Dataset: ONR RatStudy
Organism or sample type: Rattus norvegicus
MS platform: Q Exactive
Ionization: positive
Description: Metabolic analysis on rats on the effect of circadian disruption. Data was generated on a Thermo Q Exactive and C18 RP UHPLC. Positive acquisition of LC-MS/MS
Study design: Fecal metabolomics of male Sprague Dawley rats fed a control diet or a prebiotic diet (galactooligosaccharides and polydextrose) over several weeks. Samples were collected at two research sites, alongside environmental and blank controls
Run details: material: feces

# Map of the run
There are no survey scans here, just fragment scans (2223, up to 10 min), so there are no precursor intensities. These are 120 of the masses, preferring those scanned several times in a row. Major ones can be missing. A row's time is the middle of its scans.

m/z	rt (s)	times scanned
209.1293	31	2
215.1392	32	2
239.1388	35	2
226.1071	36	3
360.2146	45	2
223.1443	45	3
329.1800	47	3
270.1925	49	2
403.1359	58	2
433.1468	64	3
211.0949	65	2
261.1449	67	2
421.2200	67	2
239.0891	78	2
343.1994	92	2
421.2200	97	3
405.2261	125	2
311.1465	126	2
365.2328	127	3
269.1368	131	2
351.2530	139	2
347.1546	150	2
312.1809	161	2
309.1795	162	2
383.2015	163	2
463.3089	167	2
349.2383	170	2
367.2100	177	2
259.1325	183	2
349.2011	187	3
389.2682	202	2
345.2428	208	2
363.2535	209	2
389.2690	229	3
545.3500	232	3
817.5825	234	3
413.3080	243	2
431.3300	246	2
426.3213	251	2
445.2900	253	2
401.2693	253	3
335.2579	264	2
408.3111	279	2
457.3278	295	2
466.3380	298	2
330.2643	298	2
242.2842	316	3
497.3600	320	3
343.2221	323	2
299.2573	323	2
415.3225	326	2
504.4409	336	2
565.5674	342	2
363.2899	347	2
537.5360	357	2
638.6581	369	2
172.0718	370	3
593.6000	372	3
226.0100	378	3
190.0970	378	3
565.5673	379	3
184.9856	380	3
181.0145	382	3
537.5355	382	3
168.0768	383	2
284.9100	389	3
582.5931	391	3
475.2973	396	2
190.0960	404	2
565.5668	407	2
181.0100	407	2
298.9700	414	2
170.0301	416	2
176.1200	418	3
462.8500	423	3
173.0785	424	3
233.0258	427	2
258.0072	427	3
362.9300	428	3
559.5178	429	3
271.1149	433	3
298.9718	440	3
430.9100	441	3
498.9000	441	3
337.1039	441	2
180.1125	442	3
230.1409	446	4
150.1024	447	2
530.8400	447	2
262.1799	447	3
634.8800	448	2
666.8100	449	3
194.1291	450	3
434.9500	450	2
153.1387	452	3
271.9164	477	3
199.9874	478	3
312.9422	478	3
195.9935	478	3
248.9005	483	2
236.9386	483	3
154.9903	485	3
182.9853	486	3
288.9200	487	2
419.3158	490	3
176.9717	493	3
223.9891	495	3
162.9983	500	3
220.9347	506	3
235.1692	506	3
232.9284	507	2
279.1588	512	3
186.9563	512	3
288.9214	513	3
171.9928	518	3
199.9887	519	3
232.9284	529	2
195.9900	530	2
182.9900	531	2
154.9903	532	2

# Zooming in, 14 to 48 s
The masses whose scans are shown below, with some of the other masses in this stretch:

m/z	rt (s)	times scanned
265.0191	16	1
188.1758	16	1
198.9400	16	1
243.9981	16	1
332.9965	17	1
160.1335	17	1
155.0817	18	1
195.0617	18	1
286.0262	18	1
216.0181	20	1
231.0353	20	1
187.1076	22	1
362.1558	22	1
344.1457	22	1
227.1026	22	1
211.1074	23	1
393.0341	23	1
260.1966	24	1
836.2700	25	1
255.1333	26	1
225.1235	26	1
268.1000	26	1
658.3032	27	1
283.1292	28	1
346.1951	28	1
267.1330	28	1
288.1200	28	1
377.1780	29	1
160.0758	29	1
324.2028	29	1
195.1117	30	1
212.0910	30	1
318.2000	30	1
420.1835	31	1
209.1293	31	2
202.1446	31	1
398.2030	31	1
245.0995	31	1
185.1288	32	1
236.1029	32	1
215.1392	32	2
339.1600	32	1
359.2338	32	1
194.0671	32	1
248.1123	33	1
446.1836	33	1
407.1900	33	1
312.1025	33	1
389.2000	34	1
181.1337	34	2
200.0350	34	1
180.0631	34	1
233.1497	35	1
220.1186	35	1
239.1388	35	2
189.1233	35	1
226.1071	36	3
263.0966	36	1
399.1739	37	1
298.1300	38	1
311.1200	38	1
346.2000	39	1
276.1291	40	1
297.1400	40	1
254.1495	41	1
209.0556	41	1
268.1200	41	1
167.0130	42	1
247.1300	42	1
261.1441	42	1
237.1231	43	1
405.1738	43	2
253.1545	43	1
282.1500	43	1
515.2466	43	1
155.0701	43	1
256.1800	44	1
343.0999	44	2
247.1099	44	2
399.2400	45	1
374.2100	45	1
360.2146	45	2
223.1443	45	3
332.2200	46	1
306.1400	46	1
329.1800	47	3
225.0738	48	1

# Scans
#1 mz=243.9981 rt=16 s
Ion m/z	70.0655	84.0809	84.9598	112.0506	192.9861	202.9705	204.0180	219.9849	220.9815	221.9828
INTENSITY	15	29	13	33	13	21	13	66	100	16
Likely iron adduct ion: FeC7H12N2O2S+.

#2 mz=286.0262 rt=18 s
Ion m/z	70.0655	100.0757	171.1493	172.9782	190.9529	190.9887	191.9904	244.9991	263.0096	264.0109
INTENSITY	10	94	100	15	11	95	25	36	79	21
By mass alone: 70.0655 C4H8N+.

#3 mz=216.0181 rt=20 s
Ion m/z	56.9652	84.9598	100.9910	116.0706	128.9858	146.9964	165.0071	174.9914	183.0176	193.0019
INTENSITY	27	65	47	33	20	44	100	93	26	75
Likely calcium adduct ion: CaC6H10NO5+.

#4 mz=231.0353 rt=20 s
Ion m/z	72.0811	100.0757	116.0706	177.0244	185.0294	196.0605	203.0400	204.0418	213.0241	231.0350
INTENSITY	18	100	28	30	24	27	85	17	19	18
Ranked ion formulas (unconfirmed): C9H12ClN2OS+, score 0.34. Neutral losses: H2O to 213.0241, CO to 203.0400, CH2O2 to 185.0294.

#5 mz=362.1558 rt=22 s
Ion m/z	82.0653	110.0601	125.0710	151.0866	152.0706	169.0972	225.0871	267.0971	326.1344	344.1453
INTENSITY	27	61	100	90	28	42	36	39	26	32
Ranked ion formulas (unconfirmed): C14H24N3O8+, score 0.81. Top candidate: [M+H]+ of C14H23N3O8. Under C14H24N3O8+: assigned ions: 344.1453 C14H22N3O7+, 326.1344 C14H20N3O6+, 267.0971 C12H15N2O5+, 225.0871 C10H13N2O4+, 169.0972 C8H13N2O2+, 152.0706 C8H10NO2+, 151.0866 C8H11N2O+, 125.0710 C6H9N2O+, 110.0601 C6H8NO+, 82.0653 C5H8N+. Neutral losses: H2O to 344.1453, 2 H2O to 326.1344.

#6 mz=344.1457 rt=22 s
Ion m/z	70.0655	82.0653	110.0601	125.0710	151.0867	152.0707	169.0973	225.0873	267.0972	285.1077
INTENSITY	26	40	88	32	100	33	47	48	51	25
Ion formula probably C14H22N3O7+.
Annotated peaks: m/z 285.1077 C12H17N2O6+ | m/z 267.0972 C12H15N2O5+ | m/z 225.0873 C10H13N2O4+ | m/z 169.0973 C8H13N2O2+ | m/z 152.0707 C8H10NO2+ | m/z 151.0867 C8H11N2O+ | m/z 125.0710 C6H9N2O+ | m/z 110.0601 C6H8NO+ | m/z 82.0653 C5H8N+ | m/z 70.0655 C4H8N+

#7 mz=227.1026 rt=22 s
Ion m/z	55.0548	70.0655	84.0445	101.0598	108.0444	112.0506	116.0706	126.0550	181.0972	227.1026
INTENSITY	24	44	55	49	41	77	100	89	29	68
C10H15N2O4+; most likely C10H14N2O4 as [M+H]+. No structure assigned. Class: Carboxylic acids and derivatives.
Annotated peaks: m/z 227.1026 C10H15N2O4+ (precursor) | m/z 181.0972 C9H13N2O2+ | m/z 126.0550 C6H8NO2+ | m/z 116.0706 C5H10NO2+ | m/z 108.0444 C6H6NO+ | m/z 101.0598 C5H9O2+ | m/z 84.0445 C4H6NO+ | m/z 70.0655 C4H8N+ | m/z 55.0548 C4H7+

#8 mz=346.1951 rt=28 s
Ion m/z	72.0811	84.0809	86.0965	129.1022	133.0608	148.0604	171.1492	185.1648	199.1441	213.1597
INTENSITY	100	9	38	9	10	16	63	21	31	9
Tentatively Val-Val-Glu, CC(C)C(N)C(=O)NC(C(=O)NC(CCC(=O)O)C(=O)O)C(C)C or a related isomer (C15H27N3O6, [M+H]+). Class: Polypeptides.
Annotated peaks: m/z 213.1597 C11H21N2O2+ | m/z 199.1441 C10H19N2O2+ | m/z 185.1648 C10H21N2O+ | m/z 171.1492 C9H19N2O+ | m/z 148.0604 C5H10NO4+ | m/z 133.0608 C4H9N2O3+ | m/z 129.1022 C6H13N2O+ | m/z 86.0965 C5H12N+ | m/z 84.0809 C5H10N+ | m/z 72.0811 C4H10N+

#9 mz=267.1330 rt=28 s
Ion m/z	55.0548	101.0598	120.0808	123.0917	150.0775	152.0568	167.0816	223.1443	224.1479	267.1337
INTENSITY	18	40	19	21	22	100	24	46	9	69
Ion formula probably C13H19N2O4+. This ion alone may not settle the call.
Annotated peaks: m/z 267.1337 C13H19N2O4+ (precursor) | m/z 223.1443 C12H19N2O2+ | m/z 167.0816 C8H11N2O2+ | m/z 123.0917 C7H11N2+ | m/z 120.0808 C8H10N+ | m/z 101.0598 C5H9O2+ | m/z 55.0548 C4H7+

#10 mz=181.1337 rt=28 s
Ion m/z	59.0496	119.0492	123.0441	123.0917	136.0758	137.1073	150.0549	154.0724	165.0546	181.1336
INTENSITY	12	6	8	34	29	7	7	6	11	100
Ion formula probably C10H17N2O+. This scan alone may not settle the call.
Annotated peaks: m/z 181.1336 C10H17N2O+ (precursor) | m/z 137.1073 C8H13N2+ | m/z 136.0758 C8H10NO+ | m/z 123.0917 C7H11N2+ | m/z 59.0496 C3H7O+

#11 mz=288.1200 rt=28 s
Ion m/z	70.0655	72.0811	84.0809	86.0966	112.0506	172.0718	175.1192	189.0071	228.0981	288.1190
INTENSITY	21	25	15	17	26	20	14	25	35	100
Ranked ion formulas (unconfirmed): C11H18N3O6+, score 0.26. Neutral losses: C2H4O2 to 228.0981. By mass alone: 86.0966 C5H12N+, 84.0809 C5H10N+, 72.0811 C4H10N+, 70.0655 C4H8N+.

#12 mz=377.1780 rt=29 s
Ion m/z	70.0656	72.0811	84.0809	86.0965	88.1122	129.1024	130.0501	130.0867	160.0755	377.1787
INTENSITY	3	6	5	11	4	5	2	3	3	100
By mass alone: 130.0867 C6H12NO2+, 130.0501 C5H8NO3+, 88.1122 C5H14N+, 86.0965 C5H12N+, 84.0809 C5H10N+, 72.0811 C4H10N+, 70.0656 C4H8N+.

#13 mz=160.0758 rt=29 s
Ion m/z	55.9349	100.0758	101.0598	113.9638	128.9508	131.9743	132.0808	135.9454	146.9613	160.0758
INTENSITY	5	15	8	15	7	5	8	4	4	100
Ion formula probably C10H10NO+. This scan alone may not settle the call.

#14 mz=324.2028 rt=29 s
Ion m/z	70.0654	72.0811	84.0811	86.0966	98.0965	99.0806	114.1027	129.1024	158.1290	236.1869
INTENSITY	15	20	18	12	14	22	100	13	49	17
By mass alone: 98.0965 C6H12N+, 86.0966 C5H12N+, 84.0811 C5H10N+, 72.0811 C4H10N+, 70.0654 C4H8N+.

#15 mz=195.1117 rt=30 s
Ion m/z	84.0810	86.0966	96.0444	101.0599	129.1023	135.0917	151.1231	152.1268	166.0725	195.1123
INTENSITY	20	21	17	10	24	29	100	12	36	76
C10H15N2O2+; most likely C10H14N2O2 as [M+H]+. No structure assigned. This scan alone may not settle the call.
Annotated peaks: m/z 195.1123 C10H15N2O2+ (precursor) | m/z 151.1231 C9H15N2+ | m/z 135.0917 C8H11N2+ | m/z 129.1023 C6H13N2O+ | m/z 101.0599 C5H9O2+ | m/z 96.0444 C5H6NO+ | m/z 86.0966 C5H12N+ | m/z 84.0810 C5H10N+

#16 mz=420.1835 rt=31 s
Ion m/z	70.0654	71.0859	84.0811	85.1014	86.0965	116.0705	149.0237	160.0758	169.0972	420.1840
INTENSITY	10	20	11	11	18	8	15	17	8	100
By mass alone: 116.0705 C5H10NO2+, 86.0965 C5H12N+, 85.1014 C6H13+, 84.0811 C5H10N+, 71.0859 C5H11+, 70.0654 C4H8N+.

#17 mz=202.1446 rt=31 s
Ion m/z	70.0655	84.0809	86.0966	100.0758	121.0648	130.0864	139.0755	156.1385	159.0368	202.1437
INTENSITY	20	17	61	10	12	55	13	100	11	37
C10H20NO3+; most likely C10H19NO3 as [M+H]+. No structure assigned. Class: Carboxylic acids and derivatives.
Annotated peaks: m/z 202.1437 C10H20NO3+ (precursor) | m/z 156.1385 C9H18NO+ | m/z 139.0755 C8H11O2+ | m/z 130.0864 C6H12NO2+ | m/z 121.0648 C8H9O+ | m/z 100.0758 C5H10NO+ | m/z 86.0966 C5H12N+ | m/z 84.0809 C5H10N+ | m/z 70.0655 C4H8N+

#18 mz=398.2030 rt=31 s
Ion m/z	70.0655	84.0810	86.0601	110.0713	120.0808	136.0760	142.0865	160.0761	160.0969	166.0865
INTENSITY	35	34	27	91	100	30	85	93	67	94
By mass alone: 120.0808 C8H10N+, 86.0601 C4H8NO+, 84.0810 C5H10N+, 70.0655 C4H8N+.

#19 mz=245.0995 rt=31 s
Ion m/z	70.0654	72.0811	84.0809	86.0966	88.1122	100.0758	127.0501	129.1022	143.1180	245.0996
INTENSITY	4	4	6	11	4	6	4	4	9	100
By mass alone: 127.0501 C5H7N2O2+, 86.0966 C5H12N+, 84.0809 C5H10N+, 72.0811 C4H10N+, 70.0654 C4H8N+.

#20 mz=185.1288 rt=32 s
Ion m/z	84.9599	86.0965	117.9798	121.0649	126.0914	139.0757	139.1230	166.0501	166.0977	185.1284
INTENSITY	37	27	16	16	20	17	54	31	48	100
Ion formula probably C9H17N2O2+.
Annotated peaks: m/z 185.1284 C9H17N2O2+ (precursor) | m/z 139.1230 C8H15N2+ | m/z 139.0757 C8H11O2+ | m/z 126.0914 C7H12NO+ | m/z 121.0649 C8H9O+ | m/z 86.0965 C5H12N+

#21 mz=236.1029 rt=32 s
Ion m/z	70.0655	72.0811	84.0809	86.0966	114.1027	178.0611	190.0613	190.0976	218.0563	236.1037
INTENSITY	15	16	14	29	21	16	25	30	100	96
Composition C11H14N3O3+; not identified further. This scan alone may not settle the call.

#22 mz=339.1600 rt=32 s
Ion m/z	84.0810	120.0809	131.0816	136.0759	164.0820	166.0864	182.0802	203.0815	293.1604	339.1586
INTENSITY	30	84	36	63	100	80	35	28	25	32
By mass alone: 131.0816 C5H11N2O2+, 120.0809 C8H10N+, 84.0810 C5H10N+.

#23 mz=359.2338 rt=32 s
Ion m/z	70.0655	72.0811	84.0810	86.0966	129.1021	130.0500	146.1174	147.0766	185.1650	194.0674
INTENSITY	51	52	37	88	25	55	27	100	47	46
Ranked ion formulas (unconfirmed): C21H31N2O3+, score 0.11. By mass alone: 147.0766 C5H11N2O3+, 130.0500 C5H8NO3+, 86.0966 C5H12N+, 84.0810 C5H10N+, 72.0811 C4H10N+, 70.0655 C4H8N+.

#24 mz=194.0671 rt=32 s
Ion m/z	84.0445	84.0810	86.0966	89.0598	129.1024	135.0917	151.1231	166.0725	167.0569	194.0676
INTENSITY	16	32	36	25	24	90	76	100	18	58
Ion formula probably C7H8N5O2+.

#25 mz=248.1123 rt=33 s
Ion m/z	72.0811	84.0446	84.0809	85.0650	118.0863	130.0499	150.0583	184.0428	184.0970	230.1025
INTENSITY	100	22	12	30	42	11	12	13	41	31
Ion formula probably C14H18NOS+.
Annotated peaks: m/z 85.0650 C5H9O+ | m/z 84.0809 C5H10N+ | m/z 84.0446 C4H6NO+ | m/z 72.0811 C4H10N+

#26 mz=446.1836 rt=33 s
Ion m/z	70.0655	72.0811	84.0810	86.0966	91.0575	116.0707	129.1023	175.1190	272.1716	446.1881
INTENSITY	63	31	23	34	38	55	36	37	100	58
By mass alone: 116.0707 C5H10NO2+, 86.0966 C5H12N+, 84.0810 C5H10N+, 72.0811 C4H10N+, 70.0655 C4H8N+.

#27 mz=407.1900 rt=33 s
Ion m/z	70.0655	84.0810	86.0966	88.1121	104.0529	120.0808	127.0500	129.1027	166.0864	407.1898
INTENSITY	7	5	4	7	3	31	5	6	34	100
By mass alone: 129.1027 C6H13N2O+, 127.0500 C5H7N2O2+, 120.0808 C8H10N+, 88.1121 C5H14N+, 86.0966 C5H12N+, 84.0810 C5H10N+, 70.0655 C4H8N+.

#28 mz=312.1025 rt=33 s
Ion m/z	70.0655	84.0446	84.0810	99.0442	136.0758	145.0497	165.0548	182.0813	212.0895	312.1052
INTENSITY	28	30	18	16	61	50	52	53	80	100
By mass alone: 84.0810 C5H10N+, 84.0446 C4H6NO+, 70.0655 C4H8N+.

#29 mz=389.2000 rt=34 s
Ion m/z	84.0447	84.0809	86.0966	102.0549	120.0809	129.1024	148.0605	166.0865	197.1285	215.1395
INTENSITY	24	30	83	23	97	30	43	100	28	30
By mass alone: 120.0809 C8H10N+, 102.0549 C4H8NO2+, 86.0966 C5H12N+, 84.0809 C5H10N+, 84.0447 C4H6NO+.

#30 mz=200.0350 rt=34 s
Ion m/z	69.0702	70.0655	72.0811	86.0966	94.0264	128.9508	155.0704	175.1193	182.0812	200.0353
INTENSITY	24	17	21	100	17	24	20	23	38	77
Likely iron adduct ion: FeC5H12N4O+. This scan alone may not settle the call.

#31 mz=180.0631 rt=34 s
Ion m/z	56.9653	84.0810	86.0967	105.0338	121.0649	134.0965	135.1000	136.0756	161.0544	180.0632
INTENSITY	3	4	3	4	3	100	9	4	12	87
Composition C7H11NNaO3+; not identified further. This ion alone may not settle the call. Some main peaks are unassigned, so the spectrum may be mixed.

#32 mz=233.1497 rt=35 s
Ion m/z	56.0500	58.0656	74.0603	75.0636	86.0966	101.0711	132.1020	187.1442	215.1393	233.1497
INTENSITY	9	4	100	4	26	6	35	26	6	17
C10H21N2O4+; most likely C10H20N2O4 as [M+H]+. No structure assigned. Class: Carboxylic acids and derivatives.
Annotated peaks: m/z 233.1497 C10H21N2O4+ (precursor) | m/z 215.1393 C10H19N2O3+ | m/z 187.1442 C9H19N2O2+ | m/z 132.1020 C6H14NO2+ | m/z 101.0711 C4H9N2O+ | m/z 86.0966 C5H12N+ | m/z 74.0603 C3H8NO+ | m/z 56.0500 C3H6N+

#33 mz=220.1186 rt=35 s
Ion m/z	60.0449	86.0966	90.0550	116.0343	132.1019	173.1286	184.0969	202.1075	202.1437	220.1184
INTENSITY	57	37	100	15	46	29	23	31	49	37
Likely pantothenic acid, CC(C)(CO)C(O)C(=O)NCCC(=O)O (C9H17NO5, [M+H]+). Class: Organooxygen compounds.
Annotated peaks: m/z 220.1184 C9H18NO5+ (precursor) | m/z 202.1075 C9H16NO4+ | m/z 184.0969 C9H14NO3+ | m/z 132.1019 C6H14NO2+ | m/z 116.0343 C4H6NO3+ | m/z 90.0550 C3H8NO2+ | m/z 86.0966 C5H12N+ | m/z 60.0449 C2H6NO+
Structure candidates for C9H17NO5 [M+H]+, most likely first: 0.76 pantothenic acid, CC(C)(CO)C(O)C(=O)NCCC(=O)O | 0.06 CC(C)(CO)C(O)C(=O)OCCC(N)=O | 0.05 3-[(2,4-dihydroxy-4-methylpentanoyl)amino]propanoic acid, CC(C)(O)CC(O)C(=O)NCCC(=O)O | 0.13 something else

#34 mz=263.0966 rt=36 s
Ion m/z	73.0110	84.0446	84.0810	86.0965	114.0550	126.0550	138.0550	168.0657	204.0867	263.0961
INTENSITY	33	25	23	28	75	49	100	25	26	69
Ion formula probably C12H15N4OS+. This scan alone may not settle the call.

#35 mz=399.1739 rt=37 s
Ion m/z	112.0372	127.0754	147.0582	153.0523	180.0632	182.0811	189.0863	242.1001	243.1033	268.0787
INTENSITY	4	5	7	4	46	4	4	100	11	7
Ion formula probably C16H28N2NaO8+. This ion alone may not settle the call.
Annotated peaks: m/z 268.0787 C10H15NNaO6+ | m/z 242.1001 C9H17NNaO5+ | m/z 180.0632 C7H11NNaO3+ | m/z 153.0523 C6H10NaO3+ | m/z 127.0754 C7H11O2+ | m/z 112.0372 C3H7NNaO2+

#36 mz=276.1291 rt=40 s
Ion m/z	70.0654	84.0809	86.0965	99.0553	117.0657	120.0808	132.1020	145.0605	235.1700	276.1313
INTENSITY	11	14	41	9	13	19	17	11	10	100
By mass alone: 145.0605 C5H9N2O3+, 117.0657 C4H9N2O2+, 99.0553 C4H7N2O+, 70.0654 C4H8N+.

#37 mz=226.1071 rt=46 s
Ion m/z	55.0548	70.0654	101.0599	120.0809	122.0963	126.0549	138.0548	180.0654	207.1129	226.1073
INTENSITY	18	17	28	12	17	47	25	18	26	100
C11H16NO4+; most likely C11H15NO4 as [M+H]+. No structure assigned.
Annotated peaks: m/z 226.1073 C11H16NO4+ (precursor) | m/z 180.0654 C9H10NO3+ | m/z 138.0548 C7H8NO2+ | m/z 126.0549 C6H8NO2+ | m/z 122.0963 C8H12N+ | m/z 120.0809 C8H10N+ | m/z 101.0599 C5H9O2+ | m/z 70.0654 C4H8N+ | m/z 55.0548 C4H7+

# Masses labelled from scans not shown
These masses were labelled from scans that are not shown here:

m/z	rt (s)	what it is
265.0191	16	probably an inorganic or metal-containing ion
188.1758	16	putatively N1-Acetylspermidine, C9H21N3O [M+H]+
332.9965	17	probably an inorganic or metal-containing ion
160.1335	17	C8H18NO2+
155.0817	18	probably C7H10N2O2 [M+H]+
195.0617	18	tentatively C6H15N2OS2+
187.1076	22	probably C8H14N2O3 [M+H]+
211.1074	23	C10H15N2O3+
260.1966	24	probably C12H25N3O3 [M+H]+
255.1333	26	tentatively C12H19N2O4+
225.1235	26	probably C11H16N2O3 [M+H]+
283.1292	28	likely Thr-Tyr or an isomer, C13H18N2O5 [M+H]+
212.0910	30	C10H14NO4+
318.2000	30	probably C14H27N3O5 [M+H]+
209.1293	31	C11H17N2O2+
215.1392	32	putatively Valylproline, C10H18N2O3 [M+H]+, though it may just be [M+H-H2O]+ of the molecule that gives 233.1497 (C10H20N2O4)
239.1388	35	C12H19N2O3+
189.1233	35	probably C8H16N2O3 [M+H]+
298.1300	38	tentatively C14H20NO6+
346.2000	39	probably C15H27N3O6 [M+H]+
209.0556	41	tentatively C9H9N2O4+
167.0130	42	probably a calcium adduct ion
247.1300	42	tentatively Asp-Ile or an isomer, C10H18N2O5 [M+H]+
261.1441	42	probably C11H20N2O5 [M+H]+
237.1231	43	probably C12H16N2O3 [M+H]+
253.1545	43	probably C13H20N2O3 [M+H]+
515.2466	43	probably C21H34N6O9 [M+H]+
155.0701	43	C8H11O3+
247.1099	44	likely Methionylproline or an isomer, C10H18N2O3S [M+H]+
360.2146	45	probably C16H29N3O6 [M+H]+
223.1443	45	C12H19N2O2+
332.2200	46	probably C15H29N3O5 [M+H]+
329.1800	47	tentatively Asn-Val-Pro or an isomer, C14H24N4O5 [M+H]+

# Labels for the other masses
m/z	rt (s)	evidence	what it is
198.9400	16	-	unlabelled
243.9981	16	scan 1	probably an iron adduct ion
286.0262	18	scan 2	unlabelled
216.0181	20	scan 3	probably a calcium adduct ion
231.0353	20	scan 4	unlabelled
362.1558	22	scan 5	unlabelled
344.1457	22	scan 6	tentatively C14H22N3O7+
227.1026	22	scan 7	probably C10H14N2O4 [M+H]+
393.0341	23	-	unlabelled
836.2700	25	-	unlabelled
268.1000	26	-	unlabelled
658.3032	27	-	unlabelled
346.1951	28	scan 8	tentatively Val-Val-Glu or an isomer, C15H27N3O6 [M+H]+
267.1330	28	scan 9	tentatively C13H19N2O4+
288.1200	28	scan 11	unlabelled
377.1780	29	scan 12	unlabelled
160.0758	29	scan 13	tentatively C10H10NO+
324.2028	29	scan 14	unlabelled
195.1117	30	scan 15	probably C10H14N2O2 [M+H]+
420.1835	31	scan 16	unlabelled
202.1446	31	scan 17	probably C10H19NO3 [M+H]+
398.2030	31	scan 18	unlabelled
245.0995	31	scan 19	unlabelled
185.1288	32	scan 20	tentatively C9H17N2O2+
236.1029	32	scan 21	probably C11H14N3O3+
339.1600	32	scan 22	unlabelled
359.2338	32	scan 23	unlabelled
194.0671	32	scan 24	tentatively C7H8N5O2+
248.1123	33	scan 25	tentatively C14H18NOS+
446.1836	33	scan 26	unlabelled
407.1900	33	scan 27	unlabelled
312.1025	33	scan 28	unlabelled
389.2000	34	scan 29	unlabelled
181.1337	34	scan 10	tentatively C10H17N2O+
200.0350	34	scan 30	probably an iron adduct ion
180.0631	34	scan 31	probably C7H11NNaO3+ (the spectrum may be mixed)
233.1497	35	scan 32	probably C10H20N2O4 [M+H]+
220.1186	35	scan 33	likely pantothenic acid, C9H17NO5 [M+H]+
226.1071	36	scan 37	probably C11H15NO4 [M+H]+
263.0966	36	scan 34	tentatively C12H15N4OS+
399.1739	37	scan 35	tentatively C16H28N2NaO8+
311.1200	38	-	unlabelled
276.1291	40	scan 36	unlabelled
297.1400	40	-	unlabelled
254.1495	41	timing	probably [M+NH4]+ of the molecule that gives 237.1231 (C12H16N2O3)
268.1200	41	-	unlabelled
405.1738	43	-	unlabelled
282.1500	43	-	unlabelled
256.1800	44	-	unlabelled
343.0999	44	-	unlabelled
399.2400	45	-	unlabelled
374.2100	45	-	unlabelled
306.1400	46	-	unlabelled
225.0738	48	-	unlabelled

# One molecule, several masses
- At 43 s, 2 masses probably come from one molecule, C12H16N2O3: 237.1231 [M+H]+ and 254.1495 [M+NH4]+.